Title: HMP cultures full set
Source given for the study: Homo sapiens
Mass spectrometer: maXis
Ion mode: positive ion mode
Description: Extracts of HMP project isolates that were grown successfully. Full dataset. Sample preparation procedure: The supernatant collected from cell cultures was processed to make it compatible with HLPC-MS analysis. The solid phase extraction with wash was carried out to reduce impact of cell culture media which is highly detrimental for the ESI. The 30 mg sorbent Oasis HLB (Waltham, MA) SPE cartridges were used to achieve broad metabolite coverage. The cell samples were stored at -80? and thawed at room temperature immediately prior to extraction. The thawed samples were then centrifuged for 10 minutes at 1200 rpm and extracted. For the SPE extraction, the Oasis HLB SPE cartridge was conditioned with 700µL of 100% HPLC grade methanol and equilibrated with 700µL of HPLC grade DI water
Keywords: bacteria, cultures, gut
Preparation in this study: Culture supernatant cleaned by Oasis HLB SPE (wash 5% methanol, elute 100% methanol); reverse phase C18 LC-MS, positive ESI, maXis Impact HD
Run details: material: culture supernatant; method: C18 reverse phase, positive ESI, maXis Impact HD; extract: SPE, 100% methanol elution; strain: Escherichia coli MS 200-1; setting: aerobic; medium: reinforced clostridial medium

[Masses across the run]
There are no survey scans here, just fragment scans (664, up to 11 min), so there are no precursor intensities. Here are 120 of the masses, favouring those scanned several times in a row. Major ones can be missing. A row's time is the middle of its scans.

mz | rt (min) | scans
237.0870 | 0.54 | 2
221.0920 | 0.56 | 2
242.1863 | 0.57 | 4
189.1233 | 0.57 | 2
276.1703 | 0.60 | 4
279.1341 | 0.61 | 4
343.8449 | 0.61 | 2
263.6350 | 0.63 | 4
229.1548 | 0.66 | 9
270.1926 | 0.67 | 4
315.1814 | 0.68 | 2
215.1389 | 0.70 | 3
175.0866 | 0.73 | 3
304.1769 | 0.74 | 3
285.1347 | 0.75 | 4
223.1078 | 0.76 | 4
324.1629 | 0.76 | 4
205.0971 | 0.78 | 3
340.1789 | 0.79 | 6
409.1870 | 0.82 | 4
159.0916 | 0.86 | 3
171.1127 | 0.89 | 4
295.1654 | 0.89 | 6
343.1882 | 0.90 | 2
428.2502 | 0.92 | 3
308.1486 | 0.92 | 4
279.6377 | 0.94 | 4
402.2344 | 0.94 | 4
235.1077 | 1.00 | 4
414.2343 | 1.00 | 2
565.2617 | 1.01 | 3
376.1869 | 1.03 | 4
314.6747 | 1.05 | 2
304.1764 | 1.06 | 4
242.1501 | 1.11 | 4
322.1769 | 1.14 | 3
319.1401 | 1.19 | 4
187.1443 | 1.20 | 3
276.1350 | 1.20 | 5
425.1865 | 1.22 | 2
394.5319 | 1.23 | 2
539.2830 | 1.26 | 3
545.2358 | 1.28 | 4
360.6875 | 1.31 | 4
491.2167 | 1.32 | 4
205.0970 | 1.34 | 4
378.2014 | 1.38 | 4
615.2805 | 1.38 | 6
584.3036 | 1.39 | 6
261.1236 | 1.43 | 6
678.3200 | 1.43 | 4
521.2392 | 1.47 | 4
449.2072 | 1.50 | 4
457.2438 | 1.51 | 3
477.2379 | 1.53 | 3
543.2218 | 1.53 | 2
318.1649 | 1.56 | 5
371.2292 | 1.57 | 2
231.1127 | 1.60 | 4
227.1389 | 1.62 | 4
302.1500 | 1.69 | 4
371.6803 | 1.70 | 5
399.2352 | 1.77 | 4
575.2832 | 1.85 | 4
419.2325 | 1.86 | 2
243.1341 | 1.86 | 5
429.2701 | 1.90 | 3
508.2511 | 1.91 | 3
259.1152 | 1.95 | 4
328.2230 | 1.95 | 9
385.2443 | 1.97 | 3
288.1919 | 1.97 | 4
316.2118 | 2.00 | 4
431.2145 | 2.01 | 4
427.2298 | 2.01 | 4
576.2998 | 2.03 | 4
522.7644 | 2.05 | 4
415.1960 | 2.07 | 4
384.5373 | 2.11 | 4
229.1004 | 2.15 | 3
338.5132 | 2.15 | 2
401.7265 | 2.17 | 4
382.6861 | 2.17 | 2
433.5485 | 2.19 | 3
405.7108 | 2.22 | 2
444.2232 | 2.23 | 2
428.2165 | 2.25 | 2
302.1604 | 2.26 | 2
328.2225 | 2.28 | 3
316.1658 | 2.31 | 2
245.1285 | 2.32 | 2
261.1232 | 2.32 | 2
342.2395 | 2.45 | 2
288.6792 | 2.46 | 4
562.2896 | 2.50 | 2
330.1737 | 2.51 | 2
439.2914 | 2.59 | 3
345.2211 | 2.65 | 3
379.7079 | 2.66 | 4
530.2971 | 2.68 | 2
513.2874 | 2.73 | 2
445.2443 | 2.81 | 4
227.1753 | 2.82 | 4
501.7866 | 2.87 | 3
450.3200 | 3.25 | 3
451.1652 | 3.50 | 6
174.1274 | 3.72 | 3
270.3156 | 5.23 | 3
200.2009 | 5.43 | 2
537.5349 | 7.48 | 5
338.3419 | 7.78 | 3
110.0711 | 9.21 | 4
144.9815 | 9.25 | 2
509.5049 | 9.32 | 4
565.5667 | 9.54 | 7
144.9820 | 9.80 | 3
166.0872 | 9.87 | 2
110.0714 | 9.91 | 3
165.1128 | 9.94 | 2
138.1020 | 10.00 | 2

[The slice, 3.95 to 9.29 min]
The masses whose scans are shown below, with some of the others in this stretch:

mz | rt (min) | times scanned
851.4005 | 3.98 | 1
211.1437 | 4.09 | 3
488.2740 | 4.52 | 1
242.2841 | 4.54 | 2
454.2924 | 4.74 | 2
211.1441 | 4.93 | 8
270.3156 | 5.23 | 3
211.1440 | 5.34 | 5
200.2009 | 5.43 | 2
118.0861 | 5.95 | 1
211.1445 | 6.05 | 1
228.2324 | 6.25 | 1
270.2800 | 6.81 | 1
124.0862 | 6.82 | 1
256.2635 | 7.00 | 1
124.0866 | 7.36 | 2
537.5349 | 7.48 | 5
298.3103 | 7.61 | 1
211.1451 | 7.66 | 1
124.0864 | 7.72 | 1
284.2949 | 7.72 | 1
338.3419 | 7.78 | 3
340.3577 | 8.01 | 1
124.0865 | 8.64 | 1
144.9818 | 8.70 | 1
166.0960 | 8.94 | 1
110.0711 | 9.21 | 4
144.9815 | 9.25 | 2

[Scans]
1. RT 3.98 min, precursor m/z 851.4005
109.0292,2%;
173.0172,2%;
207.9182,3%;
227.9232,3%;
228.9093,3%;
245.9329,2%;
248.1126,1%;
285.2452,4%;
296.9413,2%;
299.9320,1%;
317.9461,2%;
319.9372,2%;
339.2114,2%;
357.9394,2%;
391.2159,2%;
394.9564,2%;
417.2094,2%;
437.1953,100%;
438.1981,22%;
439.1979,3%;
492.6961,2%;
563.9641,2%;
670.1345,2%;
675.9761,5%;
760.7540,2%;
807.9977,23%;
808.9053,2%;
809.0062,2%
Ion formula probably C48H60NaO12+. Another ion of the same compound would help confirm this. (p = 0.72)

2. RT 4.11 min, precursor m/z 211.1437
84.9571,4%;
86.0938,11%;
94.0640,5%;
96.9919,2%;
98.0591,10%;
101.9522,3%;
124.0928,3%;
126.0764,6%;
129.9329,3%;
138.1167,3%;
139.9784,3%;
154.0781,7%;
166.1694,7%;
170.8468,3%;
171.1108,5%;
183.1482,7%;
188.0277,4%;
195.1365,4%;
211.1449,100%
Composition C11H19N2O2+; not identified further.

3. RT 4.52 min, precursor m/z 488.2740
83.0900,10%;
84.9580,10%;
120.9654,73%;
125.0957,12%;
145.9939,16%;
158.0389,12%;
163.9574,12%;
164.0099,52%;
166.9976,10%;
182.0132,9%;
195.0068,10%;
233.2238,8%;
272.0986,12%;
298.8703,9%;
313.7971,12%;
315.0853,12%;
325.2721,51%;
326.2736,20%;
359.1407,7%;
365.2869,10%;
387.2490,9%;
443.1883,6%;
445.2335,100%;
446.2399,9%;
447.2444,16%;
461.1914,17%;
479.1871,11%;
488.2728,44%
Probably LPE 17:1, C22H44NO7P, as [M+Na]+. (p = 0.75).
Peaks:
- 125.0957 = C8H13O+
- 445.2335 = C20H39NaO7P+ (C2H5N lost)
- 447.2444 = C20H41NaO7P+ (C2H3N lost)
- 488.2728 = precursor

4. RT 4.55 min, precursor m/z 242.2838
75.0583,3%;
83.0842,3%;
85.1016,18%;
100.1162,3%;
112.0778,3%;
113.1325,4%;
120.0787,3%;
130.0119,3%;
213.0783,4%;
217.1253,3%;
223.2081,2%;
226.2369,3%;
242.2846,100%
Composition C16H36N+; not identified further.

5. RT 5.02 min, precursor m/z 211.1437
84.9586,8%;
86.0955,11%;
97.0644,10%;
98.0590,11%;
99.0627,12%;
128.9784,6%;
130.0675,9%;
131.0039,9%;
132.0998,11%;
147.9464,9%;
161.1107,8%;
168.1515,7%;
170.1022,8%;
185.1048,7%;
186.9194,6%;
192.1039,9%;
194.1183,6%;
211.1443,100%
Ion C11H19N2O2+, likely [M+H]+ of C11H18N2O2; structure open.

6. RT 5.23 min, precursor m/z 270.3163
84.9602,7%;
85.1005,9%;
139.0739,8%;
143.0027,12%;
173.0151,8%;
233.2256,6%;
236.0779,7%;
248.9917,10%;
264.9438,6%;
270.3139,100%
Ion formula probably C18H40N+.

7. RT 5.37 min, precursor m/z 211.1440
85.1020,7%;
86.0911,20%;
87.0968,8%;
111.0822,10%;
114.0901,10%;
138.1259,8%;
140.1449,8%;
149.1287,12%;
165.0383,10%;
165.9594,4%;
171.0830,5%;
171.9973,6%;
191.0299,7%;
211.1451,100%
Ion formula probably C11H19N2O2+.

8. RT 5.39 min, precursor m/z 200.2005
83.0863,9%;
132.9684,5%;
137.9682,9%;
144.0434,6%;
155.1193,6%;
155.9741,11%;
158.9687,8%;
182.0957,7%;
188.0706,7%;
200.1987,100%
Ion formula probably C12H26NO+.

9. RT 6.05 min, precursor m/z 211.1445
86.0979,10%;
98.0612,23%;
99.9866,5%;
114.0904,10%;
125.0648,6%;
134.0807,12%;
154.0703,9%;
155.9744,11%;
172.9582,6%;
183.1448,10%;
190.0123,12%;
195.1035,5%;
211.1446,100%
Composition C11H19N2O2+; not identified further.

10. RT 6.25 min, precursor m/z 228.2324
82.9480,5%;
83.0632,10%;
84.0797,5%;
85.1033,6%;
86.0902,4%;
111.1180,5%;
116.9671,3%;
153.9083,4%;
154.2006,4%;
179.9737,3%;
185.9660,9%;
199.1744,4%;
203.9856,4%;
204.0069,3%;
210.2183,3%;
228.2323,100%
Ion formula probably C14H30NO+.

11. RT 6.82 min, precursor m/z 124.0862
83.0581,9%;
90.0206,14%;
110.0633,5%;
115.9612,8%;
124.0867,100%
Ion formula probably C6H10N3+. A better scan would help confirm this.

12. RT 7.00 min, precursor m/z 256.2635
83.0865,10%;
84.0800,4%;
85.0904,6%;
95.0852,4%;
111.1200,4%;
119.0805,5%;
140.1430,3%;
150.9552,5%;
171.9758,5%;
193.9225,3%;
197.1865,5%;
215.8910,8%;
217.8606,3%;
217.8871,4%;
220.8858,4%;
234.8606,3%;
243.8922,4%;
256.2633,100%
Ion C16H34NO+, likely [M+H]+ of C16H33NO; structure open.

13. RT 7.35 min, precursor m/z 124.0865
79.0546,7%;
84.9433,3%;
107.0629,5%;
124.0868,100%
Ion C6H10N3+, likely [M+H]+ of C6H9N3; structure open.

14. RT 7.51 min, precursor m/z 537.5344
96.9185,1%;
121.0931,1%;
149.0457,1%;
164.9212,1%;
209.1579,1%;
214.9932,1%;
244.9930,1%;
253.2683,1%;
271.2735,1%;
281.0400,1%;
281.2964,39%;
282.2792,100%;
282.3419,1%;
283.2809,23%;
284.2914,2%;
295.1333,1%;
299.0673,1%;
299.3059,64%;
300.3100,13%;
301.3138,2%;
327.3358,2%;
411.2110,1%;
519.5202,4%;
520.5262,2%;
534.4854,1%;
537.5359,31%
Tentatively N-[2-(hexadecanoylamino)ethyl]hexadecanamide, CCCCCCCCCCCCCCCC(=O)NCCNC(=O)CCCCCCCCCCCCCCC or a related isomer (C34H68N2O2, [M+H]+). (p = 0.67). Class: Fatty Acyls.
Peaks:
- 281.2964 = C18H37N2+
- 282.2792 = C18H36NO+
- 299.3059 = C18H39N2O+
- 519.5202 = C34H67N2O+ (H2O lost)
- 537.5359 = precursor

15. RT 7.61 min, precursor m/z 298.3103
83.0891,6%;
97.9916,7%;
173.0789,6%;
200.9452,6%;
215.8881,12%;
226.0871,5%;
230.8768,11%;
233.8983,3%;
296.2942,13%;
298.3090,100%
Composition C19H40NO+; not identified further.

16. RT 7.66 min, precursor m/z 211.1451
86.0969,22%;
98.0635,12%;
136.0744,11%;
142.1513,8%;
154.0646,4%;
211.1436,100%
Ion C11H19N2O2+, likely [M+H]+ of C11H18N2O2; structure open. (p = 0.70).
Peaks:
- 86.0969 = C5H12N+ (C6H7NO2 lost)
- 136.0744 = C8H10NO+ (C3H9NO lost)
- 211.1436 = precursor

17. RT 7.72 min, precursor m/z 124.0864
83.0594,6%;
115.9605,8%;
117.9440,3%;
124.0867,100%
Ion formula probably C6H10N3+.

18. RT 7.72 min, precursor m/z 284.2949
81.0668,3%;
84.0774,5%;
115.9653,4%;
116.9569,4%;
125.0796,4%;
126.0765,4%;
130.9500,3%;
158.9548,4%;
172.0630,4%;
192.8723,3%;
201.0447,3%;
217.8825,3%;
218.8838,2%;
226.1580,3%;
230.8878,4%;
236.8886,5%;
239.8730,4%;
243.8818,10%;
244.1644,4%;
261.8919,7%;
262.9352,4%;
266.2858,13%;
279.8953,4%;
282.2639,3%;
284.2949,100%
Composition C18H38NO+; not identified further.

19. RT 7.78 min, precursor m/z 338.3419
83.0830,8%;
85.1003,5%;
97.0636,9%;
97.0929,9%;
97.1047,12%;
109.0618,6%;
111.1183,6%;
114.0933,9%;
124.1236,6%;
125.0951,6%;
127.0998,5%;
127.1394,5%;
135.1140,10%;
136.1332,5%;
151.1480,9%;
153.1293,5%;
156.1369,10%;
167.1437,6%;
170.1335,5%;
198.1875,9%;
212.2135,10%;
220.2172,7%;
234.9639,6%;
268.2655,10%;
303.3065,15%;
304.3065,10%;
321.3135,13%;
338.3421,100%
Composition C22H44NO+; not identified further.

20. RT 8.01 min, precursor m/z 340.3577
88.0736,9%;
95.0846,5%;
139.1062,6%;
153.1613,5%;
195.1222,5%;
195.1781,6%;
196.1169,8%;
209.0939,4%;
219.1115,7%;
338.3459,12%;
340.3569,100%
Ion formula probably C22H46NO+. A better scan would help confirm this.

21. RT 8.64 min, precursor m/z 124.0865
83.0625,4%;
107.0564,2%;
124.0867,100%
Ion formula probably C6H10N3+. A better scan would help confirm this.

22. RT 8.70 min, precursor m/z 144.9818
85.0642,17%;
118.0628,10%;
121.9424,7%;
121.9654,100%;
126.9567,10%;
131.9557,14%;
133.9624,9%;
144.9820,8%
Ion formula probably C2H7ClO3P+. A better scan would help confirm this. Much of the strong signal is not assigned to this ion.

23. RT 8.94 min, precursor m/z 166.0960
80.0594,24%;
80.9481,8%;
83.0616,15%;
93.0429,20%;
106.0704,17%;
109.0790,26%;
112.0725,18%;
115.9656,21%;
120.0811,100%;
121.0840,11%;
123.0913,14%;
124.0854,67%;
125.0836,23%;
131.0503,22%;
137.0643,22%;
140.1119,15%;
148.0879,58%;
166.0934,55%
Mass differences fit C2H2O to 124.0854. Small ions: 123.0913 C7H11N2+. No formula scored well. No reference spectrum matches.

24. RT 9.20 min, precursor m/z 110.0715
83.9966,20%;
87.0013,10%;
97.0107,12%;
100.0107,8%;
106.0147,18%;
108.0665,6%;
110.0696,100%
Ion C5H8N3+, likely [M+H]+ of C5H7N3; structure open.

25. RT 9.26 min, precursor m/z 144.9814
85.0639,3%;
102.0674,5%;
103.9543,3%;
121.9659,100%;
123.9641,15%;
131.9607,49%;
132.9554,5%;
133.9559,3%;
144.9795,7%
Reads as inorganic or metal-containing ion. (p = 0.80)

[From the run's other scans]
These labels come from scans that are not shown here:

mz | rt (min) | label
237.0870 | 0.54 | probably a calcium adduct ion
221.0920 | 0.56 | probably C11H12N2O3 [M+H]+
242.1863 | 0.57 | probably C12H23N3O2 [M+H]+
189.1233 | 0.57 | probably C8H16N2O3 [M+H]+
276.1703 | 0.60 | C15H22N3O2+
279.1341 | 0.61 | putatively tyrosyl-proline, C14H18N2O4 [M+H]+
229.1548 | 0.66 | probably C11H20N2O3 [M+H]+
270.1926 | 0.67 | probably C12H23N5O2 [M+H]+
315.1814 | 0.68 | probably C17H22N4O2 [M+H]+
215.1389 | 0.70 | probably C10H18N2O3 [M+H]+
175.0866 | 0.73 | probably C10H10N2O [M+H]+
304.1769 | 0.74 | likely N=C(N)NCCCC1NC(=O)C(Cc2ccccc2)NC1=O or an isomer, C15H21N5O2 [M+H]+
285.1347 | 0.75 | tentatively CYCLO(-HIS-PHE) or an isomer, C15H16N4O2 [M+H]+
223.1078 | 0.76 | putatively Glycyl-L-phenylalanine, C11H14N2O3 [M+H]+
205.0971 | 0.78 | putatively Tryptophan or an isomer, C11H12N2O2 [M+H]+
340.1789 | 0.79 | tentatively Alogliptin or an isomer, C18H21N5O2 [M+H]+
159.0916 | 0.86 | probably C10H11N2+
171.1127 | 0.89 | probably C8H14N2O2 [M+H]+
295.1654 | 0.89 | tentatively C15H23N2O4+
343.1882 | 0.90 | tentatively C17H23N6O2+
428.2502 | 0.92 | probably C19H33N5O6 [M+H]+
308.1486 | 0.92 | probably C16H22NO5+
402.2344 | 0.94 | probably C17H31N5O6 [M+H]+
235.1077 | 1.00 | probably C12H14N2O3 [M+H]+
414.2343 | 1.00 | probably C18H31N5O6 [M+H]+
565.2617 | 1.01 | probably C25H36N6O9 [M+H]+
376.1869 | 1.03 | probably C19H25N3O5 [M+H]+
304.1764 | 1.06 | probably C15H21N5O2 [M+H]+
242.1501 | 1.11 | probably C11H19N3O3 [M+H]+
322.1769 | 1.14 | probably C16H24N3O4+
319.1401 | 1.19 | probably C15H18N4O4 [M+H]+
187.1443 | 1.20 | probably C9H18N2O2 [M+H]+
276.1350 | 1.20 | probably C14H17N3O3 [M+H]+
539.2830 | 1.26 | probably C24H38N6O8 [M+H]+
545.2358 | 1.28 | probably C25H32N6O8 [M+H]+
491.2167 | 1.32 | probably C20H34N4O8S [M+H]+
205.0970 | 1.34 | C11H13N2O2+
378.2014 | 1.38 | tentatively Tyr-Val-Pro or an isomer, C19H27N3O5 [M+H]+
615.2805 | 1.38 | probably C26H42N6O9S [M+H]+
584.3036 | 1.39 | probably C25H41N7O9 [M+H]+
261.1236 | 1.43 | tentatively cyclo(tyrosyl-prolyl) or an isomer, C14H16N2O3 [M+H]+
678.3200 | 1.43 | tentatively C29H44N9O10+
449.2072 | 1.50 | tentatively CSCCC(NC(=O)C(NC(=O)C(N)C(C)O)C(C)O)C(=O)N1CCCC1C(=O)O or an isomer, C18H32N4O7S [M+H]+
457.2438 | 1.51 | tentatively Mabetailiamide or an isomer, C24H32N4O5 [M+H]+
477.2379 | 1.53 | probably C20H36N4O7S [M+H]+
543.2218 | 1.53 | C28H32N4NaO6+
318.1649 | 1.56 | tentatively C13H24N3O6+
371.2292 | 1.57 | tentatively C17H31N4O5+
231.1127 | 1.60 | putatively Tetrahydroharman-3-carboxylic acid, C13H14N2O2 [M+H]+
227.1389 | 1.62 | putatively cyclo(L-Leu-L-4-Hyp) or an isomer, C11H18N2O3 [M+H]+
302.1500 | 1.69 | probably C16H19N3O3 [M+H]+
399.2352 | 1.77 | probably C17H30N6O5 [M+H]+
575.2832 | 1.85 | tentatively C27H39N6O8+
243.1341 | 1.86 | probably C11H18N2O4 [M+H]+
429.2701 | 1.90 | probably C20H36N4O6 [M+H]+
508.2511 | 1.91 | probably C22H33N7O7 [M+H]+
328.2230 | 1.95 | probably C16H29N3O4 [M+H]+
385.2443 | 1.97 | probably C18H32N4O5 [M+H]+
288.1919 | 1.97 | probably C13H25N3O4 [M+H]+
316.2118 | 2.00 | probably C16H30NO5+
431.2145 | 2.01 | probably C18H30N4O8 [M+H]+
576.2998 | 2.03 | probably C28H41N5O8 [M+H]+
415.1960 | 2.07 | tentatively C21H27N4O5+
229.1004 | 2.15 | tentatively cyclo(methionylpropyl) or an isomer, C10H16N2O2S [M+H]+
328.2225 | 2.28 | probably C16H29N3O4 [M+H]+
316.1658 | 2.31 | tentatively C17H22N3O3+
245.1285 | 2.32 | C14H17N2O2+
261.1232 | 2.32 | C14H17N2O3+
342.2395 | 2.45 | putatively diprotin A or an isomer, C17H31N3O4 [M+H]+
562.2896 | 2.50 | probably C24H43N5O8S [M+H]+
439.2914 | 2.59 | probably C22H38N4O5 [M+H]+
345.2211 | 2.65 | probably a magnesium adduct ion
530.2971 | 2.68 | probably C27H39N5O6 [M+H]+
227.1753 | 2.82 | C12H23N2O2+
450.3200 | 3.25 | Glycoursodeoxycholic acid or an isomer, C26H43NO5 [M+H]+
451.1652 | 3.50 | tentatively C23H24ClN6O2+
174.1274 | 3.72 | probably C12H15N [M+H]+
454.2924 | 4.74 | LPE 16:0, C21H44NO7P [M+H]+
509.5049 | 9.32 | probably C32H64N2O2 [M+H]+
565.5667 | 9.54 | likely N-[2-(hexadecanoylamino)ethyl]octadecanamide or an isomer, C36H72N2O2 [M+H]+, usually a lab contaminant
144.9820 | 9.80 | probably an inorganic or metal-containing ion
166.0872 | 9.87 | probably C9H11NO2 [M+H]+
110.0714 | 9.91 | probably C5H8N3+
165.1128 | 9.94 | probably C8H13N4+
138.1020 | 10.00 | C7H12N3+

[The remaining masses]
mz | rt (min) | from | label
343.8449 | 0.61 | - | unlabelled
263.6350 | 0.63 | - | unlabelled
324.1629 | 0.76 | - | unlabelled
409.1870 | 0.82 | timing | probably [2M+H]+ of the molecule that gives 205.0971 (putatively Tryptophan or an isomer)
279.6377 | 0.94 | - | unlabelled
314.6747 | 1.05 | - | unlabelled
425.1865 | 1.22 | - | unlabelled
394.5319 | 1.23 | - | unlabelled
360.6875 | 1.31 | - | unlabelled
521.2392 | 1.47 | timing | probably [2M+H]+ of the molecule that gives 261.1236 (tentatively cyclo(tyrosyl-prolyl) or an isomer)
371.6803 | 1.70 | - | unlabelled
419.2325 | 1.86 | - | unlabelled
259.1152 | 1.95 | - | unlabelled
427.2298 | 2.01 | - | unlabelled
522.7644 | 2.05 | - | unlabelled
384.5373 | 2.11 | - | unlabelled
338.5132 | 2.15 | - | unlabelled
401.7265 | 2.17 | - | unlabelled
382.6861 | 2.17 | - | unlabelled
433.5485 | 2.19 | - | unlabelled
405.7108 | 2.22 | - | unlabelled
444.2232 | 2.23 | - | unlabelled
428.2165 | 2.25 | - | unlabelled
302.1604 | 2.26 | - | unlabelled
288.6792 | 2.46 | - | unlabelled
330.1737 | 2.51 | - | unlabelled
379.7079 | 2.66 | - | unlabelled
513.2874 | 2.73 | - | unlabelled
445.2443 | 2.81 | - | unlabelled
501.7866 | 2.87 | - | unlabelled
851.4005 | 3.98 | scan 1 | tentatively C48H60NaO12+
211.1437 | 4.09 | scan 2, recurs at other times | probably C11H19N2O2+ (perhaps background, or a peak's tail)
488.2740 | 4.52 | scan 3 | likely LPE 17:1, C22H44NO7P [M+Na]+
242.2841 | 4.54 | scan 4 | probably C16H36N+
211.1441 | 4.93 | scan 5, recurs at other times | probably C11H18N2O2 [M+H]+ (perhaps background, or a peak's tail)
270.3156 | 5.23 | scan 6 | tentatively C18H40N+
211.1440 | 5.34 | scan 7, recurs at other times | tentatively C11H19N2O2+ (perhaps background, or a peak's tail)
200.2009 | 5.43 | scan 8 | tentatively C12H26NO+
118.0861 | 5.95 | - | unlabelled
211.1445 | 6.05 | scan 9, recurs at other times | probably C11H19N2O2+ (perhaps background, or a peak's tail)
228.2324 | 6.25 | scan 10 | tentatively C14H30NO+
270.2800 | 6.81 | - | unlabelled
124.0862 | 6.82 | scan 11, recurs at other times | tentatively C6H10N3+ (perhaps background, or a peak's tail)
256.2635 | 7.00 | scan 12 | probably C16H33NO [M+H]+
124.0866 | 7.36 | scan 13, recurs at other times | probably C6H9N3 [M+H]+ (perhaps background, or a peak's tail)
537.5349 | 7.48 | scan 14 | tentatively N-[2-(hexadecanoylamino)ethyl]hexadecanamide or an isomer, C34H68N2O2 [M+H]+, usually a lab contaminant
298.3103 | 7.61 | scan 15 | probably C19H40NO+
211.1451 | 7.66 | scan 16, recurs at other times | probably C11H18N2O2 [M+H]+ (perhaps background, or a peak's tail)
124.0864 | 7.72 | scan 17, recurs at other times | tentatively C6H10N3+ (perhaps background, or a peak's tail)
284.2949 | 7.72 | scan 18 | probably C18H38NO+
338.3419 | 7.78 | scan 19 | probably C22H44NO+
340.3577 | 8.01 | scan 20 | tentatively C22H46NO+
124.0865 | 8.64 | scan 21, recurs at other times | tentatively C6H10N3+ (perhaps background, or a peak's tail)
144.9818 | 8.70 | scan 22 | tentatively C2H7ClO3P+ (the spectrum may be mixed)
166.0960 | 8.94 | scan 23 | unlabelled
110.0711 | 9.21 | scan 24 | probably C5H7N3 [M+H]+
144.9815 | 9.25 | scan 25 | probably an inorganic or metal-containing ion

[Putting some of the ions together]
- At 0.78 min, 2 masses probably come from one molecule, putatively Tryptophan or an isomer (C11H12N2O2): 205.0971 [M+H]+ and 409.1870 [2M+H]+.
- At 1.43 min, 2 masses probably come from one molecule, tentatively cyclo(tyrosyl-prolyl) or an isomer (C14H16N2O3): 261.1236 [M+H]+ and 521.2392 [2M+H]+.